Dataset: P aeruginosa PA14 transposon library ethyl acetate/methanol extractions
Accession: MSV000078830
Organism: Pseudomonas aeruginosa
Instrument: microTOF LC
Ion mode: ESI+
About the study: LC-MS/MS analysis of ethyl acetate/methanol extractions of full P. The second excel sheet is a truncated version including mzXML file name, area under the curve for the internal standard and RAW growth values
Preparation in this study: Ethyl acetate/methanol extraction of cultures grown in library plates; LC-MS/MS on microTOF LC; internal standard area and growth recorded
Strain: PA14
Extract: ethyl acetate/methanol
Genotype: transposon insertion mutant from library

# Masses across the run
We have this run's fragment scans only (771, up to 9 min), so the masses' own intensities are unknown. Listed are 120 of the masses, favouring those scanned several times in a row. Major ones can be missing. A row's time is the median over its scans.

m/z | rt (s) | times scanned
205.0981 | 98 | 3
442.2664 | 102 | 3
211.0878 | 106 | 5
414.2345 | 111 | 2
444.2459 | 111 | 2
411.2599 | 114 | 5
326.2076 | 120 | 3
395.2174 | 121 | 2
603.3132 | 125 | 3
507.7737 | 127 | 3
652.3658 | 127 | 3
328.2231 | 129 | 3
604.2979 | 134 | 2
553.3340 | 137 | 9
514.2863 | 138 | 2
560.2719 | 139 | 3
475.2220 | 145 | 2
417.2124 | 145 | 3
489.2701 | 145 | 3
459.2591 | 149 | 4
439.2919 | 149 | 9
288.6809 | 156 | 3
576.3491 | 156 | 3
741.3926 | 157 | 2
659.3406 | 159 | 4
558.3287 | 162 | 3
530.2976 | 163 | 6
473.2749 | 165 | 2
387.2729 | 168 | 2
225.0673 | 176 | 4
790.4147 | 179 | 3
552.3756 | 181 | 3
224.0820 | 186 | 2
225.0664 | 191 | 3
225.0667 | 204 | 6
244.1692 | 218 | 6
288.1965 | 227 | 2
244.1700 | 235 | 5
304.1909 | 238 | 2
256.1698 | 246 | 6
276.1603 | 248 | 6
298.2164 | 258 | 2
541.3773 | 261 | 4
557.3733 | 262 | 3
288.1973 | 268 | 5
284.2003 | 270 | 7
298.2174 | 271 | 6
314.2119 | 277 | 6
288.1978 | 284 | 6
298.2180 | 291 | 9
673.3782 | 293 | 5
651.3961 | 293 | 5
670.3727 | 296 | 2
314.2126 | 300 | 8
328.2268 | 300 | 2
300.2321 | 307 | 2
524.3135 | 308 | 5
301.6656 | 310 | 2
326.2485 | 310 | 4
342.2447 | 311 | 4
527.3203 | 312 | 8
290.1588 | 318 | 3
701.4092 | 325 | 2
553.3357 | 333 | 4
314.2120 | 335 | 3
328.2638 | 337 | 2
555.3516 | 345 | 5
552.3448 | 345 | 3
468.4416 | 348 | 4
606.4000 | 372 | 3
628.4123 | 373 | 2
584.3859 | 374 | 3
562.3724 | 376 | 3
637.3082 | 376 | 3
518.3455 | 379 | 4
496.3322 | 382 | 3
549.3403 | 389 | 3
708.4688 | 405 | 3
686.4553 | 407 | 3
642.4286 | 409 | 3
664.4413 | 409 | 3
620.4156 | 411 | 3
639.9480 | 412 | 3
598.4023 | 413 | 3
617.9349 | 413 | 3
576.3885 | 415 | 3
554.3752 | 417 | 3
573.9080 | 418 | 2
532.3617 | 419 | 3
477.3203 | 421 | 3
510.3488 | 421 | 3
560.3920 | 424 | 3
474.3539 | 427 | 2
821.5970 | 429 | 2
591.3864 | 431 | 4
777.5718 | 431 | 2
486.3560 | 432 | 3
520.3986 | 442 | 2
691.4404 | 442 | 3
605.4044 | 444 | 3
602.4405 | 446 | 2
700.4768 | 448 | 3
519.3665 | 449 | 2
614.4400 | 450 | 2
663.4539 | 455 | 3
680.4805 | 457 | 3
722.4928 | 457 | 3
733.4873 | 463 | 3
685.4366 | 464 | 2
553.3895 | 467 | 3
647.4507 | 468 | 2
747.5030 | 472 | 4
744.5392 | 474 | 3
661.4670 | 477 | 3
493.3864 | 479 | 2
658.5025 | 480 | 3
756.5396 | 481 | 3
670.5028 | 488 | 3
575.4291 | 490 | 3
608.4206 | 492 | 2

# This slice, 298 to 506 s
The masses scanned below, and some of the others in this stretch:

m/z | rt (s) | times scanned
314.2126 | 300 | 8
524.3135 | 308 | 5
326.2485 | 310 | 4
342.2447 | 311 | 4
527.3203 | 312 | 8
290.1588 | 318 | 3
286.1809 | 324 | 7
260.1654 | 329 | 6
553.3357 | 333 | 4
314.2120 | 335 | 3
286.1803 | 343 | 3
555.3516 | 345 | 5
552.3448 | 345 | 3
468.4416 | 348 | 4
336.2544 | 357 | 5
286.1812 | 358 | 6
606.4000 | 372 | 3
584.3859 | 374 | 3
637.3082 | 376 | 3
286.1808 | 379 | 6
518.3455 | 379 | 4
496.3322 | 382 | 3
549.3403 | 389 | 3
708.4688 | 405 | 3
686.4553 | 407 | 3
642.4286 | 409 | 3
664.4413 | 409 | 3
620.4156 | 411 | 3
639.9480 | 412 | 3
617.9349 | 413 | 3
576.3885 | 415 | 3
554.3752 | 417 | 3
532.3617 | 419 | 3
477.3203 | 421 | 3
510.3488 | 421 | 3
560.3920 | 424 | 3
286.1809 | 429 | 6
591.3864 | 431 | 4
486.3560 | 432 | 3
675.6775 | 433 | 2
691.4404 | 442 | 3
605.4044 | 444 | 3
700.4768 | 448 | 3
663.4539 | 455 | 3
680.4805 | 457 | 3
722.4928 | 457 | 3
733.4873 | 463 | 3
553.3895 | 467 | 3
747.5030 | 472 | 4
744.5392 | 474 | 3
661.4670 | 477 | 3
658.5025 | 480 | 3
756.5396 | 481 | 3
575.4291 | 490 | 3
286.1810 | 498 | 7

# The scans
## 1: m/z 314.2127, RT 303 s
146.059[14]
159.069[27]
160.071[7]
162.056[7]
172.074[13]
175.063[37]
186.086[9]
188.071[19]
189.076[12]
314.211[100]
Ion C20H28NO2+, likely [M+H]+ of C20H27NO2; structure open.
Ranked candidates for C20H27NO2 [M+H]+:
1-hydroxy-2-[(Z)-undec-4-enyl]quinolin-4-one, CCCCCCC=CCCCc1cc(=O)c2ccccc2n1O 21%
CCCCCCC=CCCCc1[nH]c2ccccc2c(=O)c1O (in silico) 3%
other 76%
Peak formulas, by exact mass:
146.059 C9H8NO+ (loss of C11H20O)
162.056 C9H8NO2+ (loss of C11H20)
172.074 C11H10NO+ (loss of C9H18O)
188.071 C11H10NO2+ (loss of C9H18)

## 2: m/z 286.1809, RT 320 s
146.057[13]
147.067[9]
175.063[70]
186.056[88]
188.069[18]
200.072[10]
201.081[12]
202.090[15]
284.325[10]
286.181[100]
Ion C18H24NO2+, likely [M+H]+ of C18H23NO2; structure open.
Peak formulas, by exact mass:
186.056 C11H8NO2+ (loss of C7H16)
188.069 C11H10NO2+ (loss of C7H14)
200.072 C12H10NO2+ (loss of C6H14)
286.181 C18H24NO2+ (precursor)

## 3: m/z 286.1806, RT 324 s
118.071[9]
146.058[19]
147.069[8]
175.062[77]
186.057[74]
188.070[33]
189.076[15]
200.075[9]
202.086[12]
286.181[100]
Ion C18H24NO2+, likely [M+H]+ of C18H23NO2; structure open. Likely class: Quinolines and derivatives.
Peak formulas, by exact mass:
146.058 C9H8NO+ (loss of C9H16O)
186.057 C11H8NO2+ (loss of C7H16)
188.070 C11H10NO2+ (loss of C7H14)
202.086 C12H12NO2+ (loss of C6H12)
286.181 C18H24NO2+ (precursor)

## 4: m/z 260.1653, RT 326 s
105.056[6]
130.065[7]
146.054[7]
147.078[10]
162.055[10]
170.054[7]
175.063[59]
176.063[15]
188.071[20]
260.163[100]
Ion C16H22NO2+, likely [M+H]+ of C16H21NO2; structure open.
Ranked candidates for C16H21NO2 [M+H]+:
2-heptyl-3-hydroxy-4(1H)-Quinolone, CCCCCCCc1nc2ccccc2c(O)c1O 10%
other 90%
Peak formulas, by exact mass:
130.065 C9H8N+ (loss of C7H14O2)
162.055 C9H8NO2+ (loss of C7H14)
188.071 C11H10NO2+ (loss of C5H12)
260.163 C16H22NO2+ (precursor)

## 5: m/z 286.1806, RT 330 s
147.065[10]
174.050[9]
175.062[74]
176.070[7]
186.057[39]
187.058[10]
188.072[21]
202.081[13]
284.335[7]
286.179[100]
Ion C18H24NO2+, likely [M+H]+ of C18H23NO2; structure open.
Peak formulas, by exact mass:
176.070 C10H10NO2+ (loss of C8H14)
186.057 C11H8NO2+ (loss of C7H16)
188.072 C11H10NO2+ (loss of C7H14)
286.179 C18H24NO2+ (precursor)

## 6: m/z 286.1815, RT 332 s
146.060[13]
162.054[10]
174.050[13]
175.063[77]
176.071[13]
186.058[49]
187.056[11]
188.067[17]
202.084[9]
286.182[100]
Ion C18H24NO2+, likely [M+H]+ of C18H23NO2; structure open. Likely class: Quinolines and derivatives.
Peak formulas, by exact mass:
146.060 C9H8NO+ (loss of C9H16O)
162.054 C9H8NO2+ (loss of C9H16)
176.071 C10H10NO2+ (loss of C8H14)
202.084 C12H12NO2+ (loss of C6H12)
286.182 C18H24NO2+ (precursor)

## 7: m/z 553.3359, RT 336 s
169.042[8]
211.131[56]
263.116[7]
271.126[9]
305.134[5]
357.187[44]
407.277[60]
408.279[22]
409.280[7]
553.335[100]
Ion C28H50NaO9+, likely [M+Na]+ of C28H50O9; structure open.
Ranked candidates for C28H50O9 [M+Na]+:
CCCCCCC=CCC(CC(=O)OC(CCCCCCC)CC(=O)O)OC1OC(C)C(O)C(O)C1O 12%
CCCCCCCC=CC(CC(=O)O)OC(=O)CC(CCCCCCC)OC1OC(C)C(O)C(O)C1O (in silico) 11%
other 77%
Peak formulas, by exact mass:
305.134 C15H22NaO5+
407.277 C22H40NaO5+ (loss of C6H10O4)
553.335 C28H50NaO9+ (precursor)

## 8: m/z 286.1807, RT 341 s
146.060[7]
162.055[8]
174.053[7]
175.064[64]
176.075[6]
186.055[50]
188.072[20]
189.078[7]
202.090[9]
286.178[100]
Ion C18H24NO2+, likely [M+H]+ of C18H23NO2; structure open. Likely class: Quinolines and derivatives.
Peak formulas, by exact mass:
146.060 C9H8NO+ (loss of C9H16O)
162.055 C9H8NO2+ (loss of C9H16)
186.055 C11H8NO2+ (loss of C7H16)
188.072 C11H10NO2+ (loss of C7H14)
286.178 C18H24NO2+ (precursor)

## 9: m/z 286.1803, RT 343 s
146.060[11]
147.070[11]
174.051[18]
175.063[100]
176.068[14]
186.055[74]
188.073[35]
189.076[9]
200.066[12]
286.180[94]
Ion C18H24NO2+, likely [M+H]+ of C18H23NO2; structure open.
Peak formulas, by exact mass:
146.060 C9H8NO+ (loss of C9H16O)
186.055 C11H8NO2+ (loss of C7H16)
286.180 C18H24NO2+ (precursor)

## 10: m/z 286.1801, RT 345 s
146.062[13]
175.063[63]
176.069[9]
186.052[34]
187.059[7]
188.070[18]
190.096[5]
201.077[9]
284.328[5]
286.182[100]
Ion C18H24NO2+, likely [M+H]+ of C18H23NO2; structure open.
Peak formulas, by exact mass:
188.070 C11H10NO2+ (loss of C7H14)
286.182 C18H24NO2+ (precursor)

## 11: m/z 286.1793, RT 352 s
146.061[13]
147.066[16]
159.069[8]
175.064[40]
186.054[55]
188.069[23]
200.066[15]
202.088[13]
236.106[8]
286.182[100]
Ion C18H24NO2+, likely [M+H]+ of C18H23NO2; structure open. Likely class: Quinolines and derivatives.
Peak formulas, by exact mass:
146.061 C9H8NO+ (loss of C9H16O)
186.054 C11H8NO2+ (loss of C7H16)
188.069 C11H10NO2+ (loss of C7H14)
202.088 C12H12NO2+ (loss of C6H12)
286.182 C18H24NO2+ (precursor)

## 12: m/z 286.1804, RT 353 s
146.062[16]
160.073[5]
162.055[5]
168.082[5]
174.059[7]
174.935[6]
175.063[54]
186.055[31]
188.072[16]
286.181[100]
Ion C18H24NO2+, likely [M+H]+ of C18H23NO2; structure open. Likely class: Quinolines and derivatives.
Ranked candidates for C18H23NO2 [M+H]+:
1-hydroxy-2-(non-1-en-1-yl)quinolin-4-one, CCCCCCCC=Cc1cc(=O)c2ccccc2n1O 25%
CCCCCCCC=Cc1[nH]c2ccccc2c(=O)c1O (in silico) 9%
other 66%
Peak formulas, by exact mass:
146.062 C9H8NO+ (loss of C9H16O)
162.055 C9H8NO2+ (loss of C9H16)
168.082 C12H10N+ (loss of C6H14O2)
186.055 C11H8NO2+ (loss of C7H16)
188.072 C11H10NO2+ (loss of C7H14)
286.181 C18H24NO2+ (precursor)

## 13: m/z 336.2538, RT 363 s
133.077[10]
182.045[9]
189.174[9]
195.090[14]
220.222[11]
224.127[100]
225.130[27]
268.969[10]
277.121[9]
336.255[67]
Composition C20H34NO3+; not identified further.
Peak formulas, by exact mass:
224.127 C12H18NO3+ (loss of C8H16)
336.255 C20H34NO3+ (precursor)

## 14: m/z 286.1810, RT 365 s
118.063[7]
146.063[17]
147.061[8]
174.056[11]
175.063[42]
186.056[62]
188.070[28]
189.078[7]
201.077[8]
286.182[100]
Ion C18H24NO2+, likely [M+H]+ of C18H23NO2; structure open. Likely class: Quinolines and derivatives.
Peak formulas, by exact mass:
118.063 C8H8N+ (loss of C10H16O2)
174.056 C10H8NO2+ (loss of C8H16)
186.056 C11H8NO2+ (loss of C7H16)
188.070 C11H10NO2+ (loss of C7H14)
286.182 C18H24NO2+ (precursor)

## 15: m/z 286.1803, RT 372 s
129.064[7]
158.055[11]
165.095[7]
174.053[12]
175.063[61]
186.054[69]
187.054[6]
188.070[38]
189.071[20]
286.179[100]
Ion C18H24NO2+, likely [M+H]+ of C18H23NO2; structure open. Likely class: Quinolines and derivatives.
Peak formulas, by exact mass:
174.053 C10H8NO2+ (loss of C8H16)
186.054 C11H8NO2+ (loss of C7H16)
188.070 C11H10NO2+ (loss of C7H14)
286.179 C18H24NO2+ (precursor)

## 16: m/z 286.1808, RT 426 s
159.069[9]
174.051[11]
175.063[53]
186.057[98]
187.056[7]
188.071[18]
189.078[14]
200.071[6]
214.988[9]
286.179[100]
Ion C18H24NO2+, likely [M+H]+ of C18H23NO2; structure open.
Peak formulas, by exact mass:
186.057 C11H8NO2+ (loss of C7H16)
188.071 C11H10NO2+ (loss of C7H14)
200.071 C12H10NO2+ (loss of C6H14)
286.179 C18H24NO2+ (precursor)

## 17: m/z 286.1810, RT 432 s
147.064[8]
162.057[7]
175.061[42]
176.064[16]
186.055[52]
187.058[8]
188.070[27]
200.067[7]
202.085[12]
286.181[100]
Ion C18H24NO2+, likely [M+H]+ of C18H23NO2; structure open. Likely class: Quinolines and derivatives.
Peak formulas, by exact mass:
186.055 C11H8NO2+ (loss of C7H16)
188.070 C11H10NO2+ (loss of C7H14)
202.085 C12H12NO2+ (loss of C6H12)
286.181 C18H24NO2+ (precursor)

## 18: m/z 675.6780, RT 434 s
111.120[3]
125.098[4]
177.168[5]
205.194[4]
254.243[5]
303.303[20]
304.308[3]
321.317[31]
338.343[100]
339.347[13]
Composition C44H87N2O2+; not identified further.
Peak formulas, by exact mass:
321.317 C22H41O+
338.343 C22H44NO+

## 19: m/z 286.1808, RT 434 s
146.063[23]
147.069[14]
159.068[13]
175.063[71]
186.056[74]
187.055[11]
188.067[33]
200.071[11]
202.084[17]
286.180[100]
Ion C18H24NO2+, likely [M+H]+ of C18H23NO2; structure open.
Peak formulas, by exact mass:
186.056 C11H8NO2+ (loss of C7H16)
200.071 C12H10NO2+ (loss of C6H14)
202.084 C12H12NO2+ (loss of C6H12)
286.180 C18H24NO2+ (precursor)

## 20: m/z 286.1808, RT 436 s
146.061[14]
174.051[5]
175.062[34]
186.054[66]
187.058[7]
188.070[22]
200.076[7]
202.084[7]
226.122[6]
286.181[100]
Ion C18H24NO2+, likely [M+H]+ of C18H23NO2; structure open.
Peak formulas, by exact mass:
146.061 C9H8NO+ (loss of C9H16O)
186.054 C11H8NO2+ (loss of C7H16)
188.070 C11H10NO2+ (loss of C7H14)
202.084 C12H12NO2+ (loss of C6H12)
226.122 C15H16NO+ (loss of C3H8O)
286.181 C18H24NO2+ (precursor)

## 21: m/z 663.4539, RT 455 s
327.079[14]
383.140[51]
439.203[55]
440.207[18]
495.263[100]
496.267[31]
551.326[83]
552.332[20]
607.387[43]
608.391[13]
Likely Tris(2,4-di-tert-butylphenyl)phosphate, CC(C)(C)c1ccc(OP(=O)(Oc2ccc(C(C)(C)C)cc2C(C)(C)C)Oc2ccc(C(C)(C)C)cc2C(C)(C)C)c(C(C)(C)C)c1 (C42H63O4P, [M+H]+).
Ranked candidates for C42H63O4P [M+H]+:
Tris(2,4-di-tert-butylphenyl)phosphate, CC(C)(C)c1ccc(OP(=O)(Oc2ccc(C(C)(C)C)cc2C(C)(C)C)Oc2ccc(C(C)(C)C)cc2C(C)(C)C)c(C(C)(C)C)c1 85%
other 15%
Peak formulas, by exact mass:
383.140 C22H24O4P+
439.203 C26H32O4P+
495.263 C30H40O4P+ (loss of C12H24)
551.326 C34H48O4P+ (loss of C8H16)
607.387 C38H56O4P+ (loss of C4H8)

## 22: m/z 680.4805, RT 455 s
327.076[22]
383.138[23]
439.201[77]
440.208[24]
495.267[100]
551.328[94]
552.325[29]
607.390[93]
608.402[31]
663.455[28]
Appears at about the same time as scan 21, and together they fit one molecule, C42H63O4P, as [M+H]+ there and [M+NH4]+ here. That would make the ion C42H67NO4P+.
Peak formulas, by exact mass:
327.076 C18H16O4P+
383.138 C22H24O4P+
439.201 C26H32O4P+
495.267 C30H40O4P+ (loss of C12H27N)
551.328 C34H48O4P+ (loss of C8H19N)
552.325 C33H47NO4P+ (loss of C9H20)
607.390 C38H56O4P+ (loss of C4H11N)
663.455 C42H64O4P+ (loss of NH3)

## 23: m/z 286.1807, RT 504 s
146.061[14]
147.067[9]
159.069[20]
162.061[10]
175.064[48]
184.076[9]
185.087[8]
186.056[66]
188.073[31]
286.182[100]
Ion C18H24NO2+, likely [M+H]+ of C18H23NO2; structure open. Likely class: Quinolines and derivatives.
Peak formulas, by exact mass:
146.061 C9H8NO+ (loss of C9H16O)
184.076 C12H10NO+ (loss of C6H14O)
186.056 C11H8NO2+ (loss of C7H16)
286.182 C18H24NO2+ (precursor)

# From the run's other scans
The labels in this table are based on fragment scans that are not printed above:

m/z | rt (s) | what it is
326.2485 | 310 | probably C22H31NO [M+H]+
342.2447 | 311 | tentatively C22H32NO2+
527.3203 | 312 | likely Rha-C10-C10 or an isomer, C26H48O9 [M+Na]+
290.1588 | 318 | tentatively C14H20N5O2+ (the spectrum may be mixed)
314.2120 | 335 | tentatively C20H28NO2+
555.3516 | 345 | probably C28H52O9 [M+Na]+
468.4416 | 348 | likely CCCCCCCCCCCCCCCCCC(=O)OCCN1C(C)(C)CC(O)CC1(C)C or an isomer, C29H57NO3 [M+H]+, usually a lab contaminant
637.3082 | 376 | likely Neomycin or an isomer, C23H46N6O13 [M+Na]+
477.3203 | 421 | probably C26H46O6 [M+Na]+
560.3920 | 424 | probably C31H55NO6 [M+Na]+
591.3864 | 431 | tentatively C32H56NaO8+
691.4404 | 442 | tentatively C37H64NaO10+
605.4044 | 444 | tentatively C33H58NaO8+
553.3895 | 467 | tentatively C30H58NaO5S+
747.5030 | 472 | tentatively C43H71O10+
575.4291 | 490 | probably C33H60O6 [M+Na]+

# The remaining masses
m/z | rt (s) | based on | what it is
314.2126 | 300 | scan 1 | probably C20H27NO2 [M+H]+
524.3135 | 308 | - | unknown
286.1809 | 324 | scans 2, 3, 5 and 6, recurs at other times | probably C18H23NO2 [M+H]+ (perhaps background, or a peak's tail)
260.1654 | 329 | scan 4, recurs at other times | probably C16H21NO2 [M+H]+ (perhaps background, or a peak's tail)
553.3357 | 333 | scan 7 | probably C28H50O9 [M+Na]+
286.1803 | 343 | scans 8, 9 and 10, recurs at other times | probably C18H23NO2 [M+H]+ (perhaps background, or a peak's tail)
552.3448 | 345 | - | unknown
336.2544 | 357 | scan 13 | C20H34NO3+
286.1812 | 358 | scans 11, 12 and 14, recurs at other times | probably C18H23NO2 [M+H]+ (perhaps background, or a peak's tail)
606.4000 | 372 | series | probably an ethoxylated polymer, one of a series 44.026 Da apart in neutral mass
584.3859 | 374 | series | probably an ethoxylated polymer, one of a series 44.026 Da apart in neutral mass
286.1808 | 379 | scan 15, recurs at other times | probably C18H23NO2 [M+H]+ (perhaps background, or a peak's tail)
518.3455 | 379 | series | probably an ethoxylated polymer, one of a series 44.026 Da apart in neutral mass
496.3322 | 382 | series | probably an ethoxylated polymer, one of a series 44.026 Da apart in neutral mass
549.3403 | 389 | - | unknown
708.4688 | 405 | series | probably an ethoxylated polymer, one of a series 44.026 Da apart in neutral mass
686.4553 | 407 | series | probably an ethoxylated polymer, one of a series 44.026 Da apart in neutral mass
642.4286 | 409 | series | probably an ethoxylated polymer, one of a series 44.026 Da apart in neutral mass
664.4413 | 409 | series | probably an ethoxylated polymer, one of a series 44.026 Da apart in neutral mass
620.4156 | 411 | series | probably an ethoxylated polymer, one of a series 44.026 Da apart in neutral mass
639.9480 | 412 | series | probably an ethoxylated polymer, one of a series 44.026 Da apart in neutral mass
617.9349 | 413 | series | probably an ethoxylated polymer, one of a series 44.026 Da apart in neutral mass
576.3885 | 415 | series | probably an ethoxylated polymer, one of a series 44.026 Da apart in neutral mass
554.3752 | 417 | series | probably an ethoxylated polymer, one of a series 44.026 Da apart in neutral mass
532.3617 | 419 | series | probably an ethoxylated polymer, one of a series 44.026 Da apart in neutral mass
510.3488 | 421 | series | probably an ethoxylated polymer, one of a series 44.026 Da apart in neutral mass
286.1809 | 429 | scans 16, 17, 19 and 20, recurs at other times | probably C18H23NO2 [M+H]+ (perhaps background, or a peak's tail)
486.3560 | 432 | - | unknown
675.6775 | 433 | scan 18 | C44H87N2O2+
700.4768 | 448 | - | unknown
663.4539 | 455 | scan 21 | likely Tris(2,4-di-tert-butylphenyl)phosphate, C42H63O4P [M+H]+, usually a lab contaminant
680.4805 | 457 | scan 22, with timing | probably [M+NH4]+ of the molecule that gives 663.4539 (likely Tris(2,4-di-tert-butylphenyl)phosphate), usually a lab contaminant
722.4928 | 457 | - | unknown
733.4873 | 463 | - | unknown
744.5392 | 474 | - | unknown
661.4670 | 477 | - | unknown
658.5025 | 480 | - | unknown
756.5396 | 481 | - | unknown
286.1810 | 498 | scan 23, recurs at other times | probably C18H23NO2 [M+H]+ (perhaps background, or a peak's tail)

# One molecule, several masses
- At 455 s, 2 masses probably come from one molecule, likely Tris(2,4-di-tert-butylphenyl)phosphate (C42H63O4P), usually a lab contaminant: 663.4539 [M+H]+ and 680.4805 [M+NH4]+.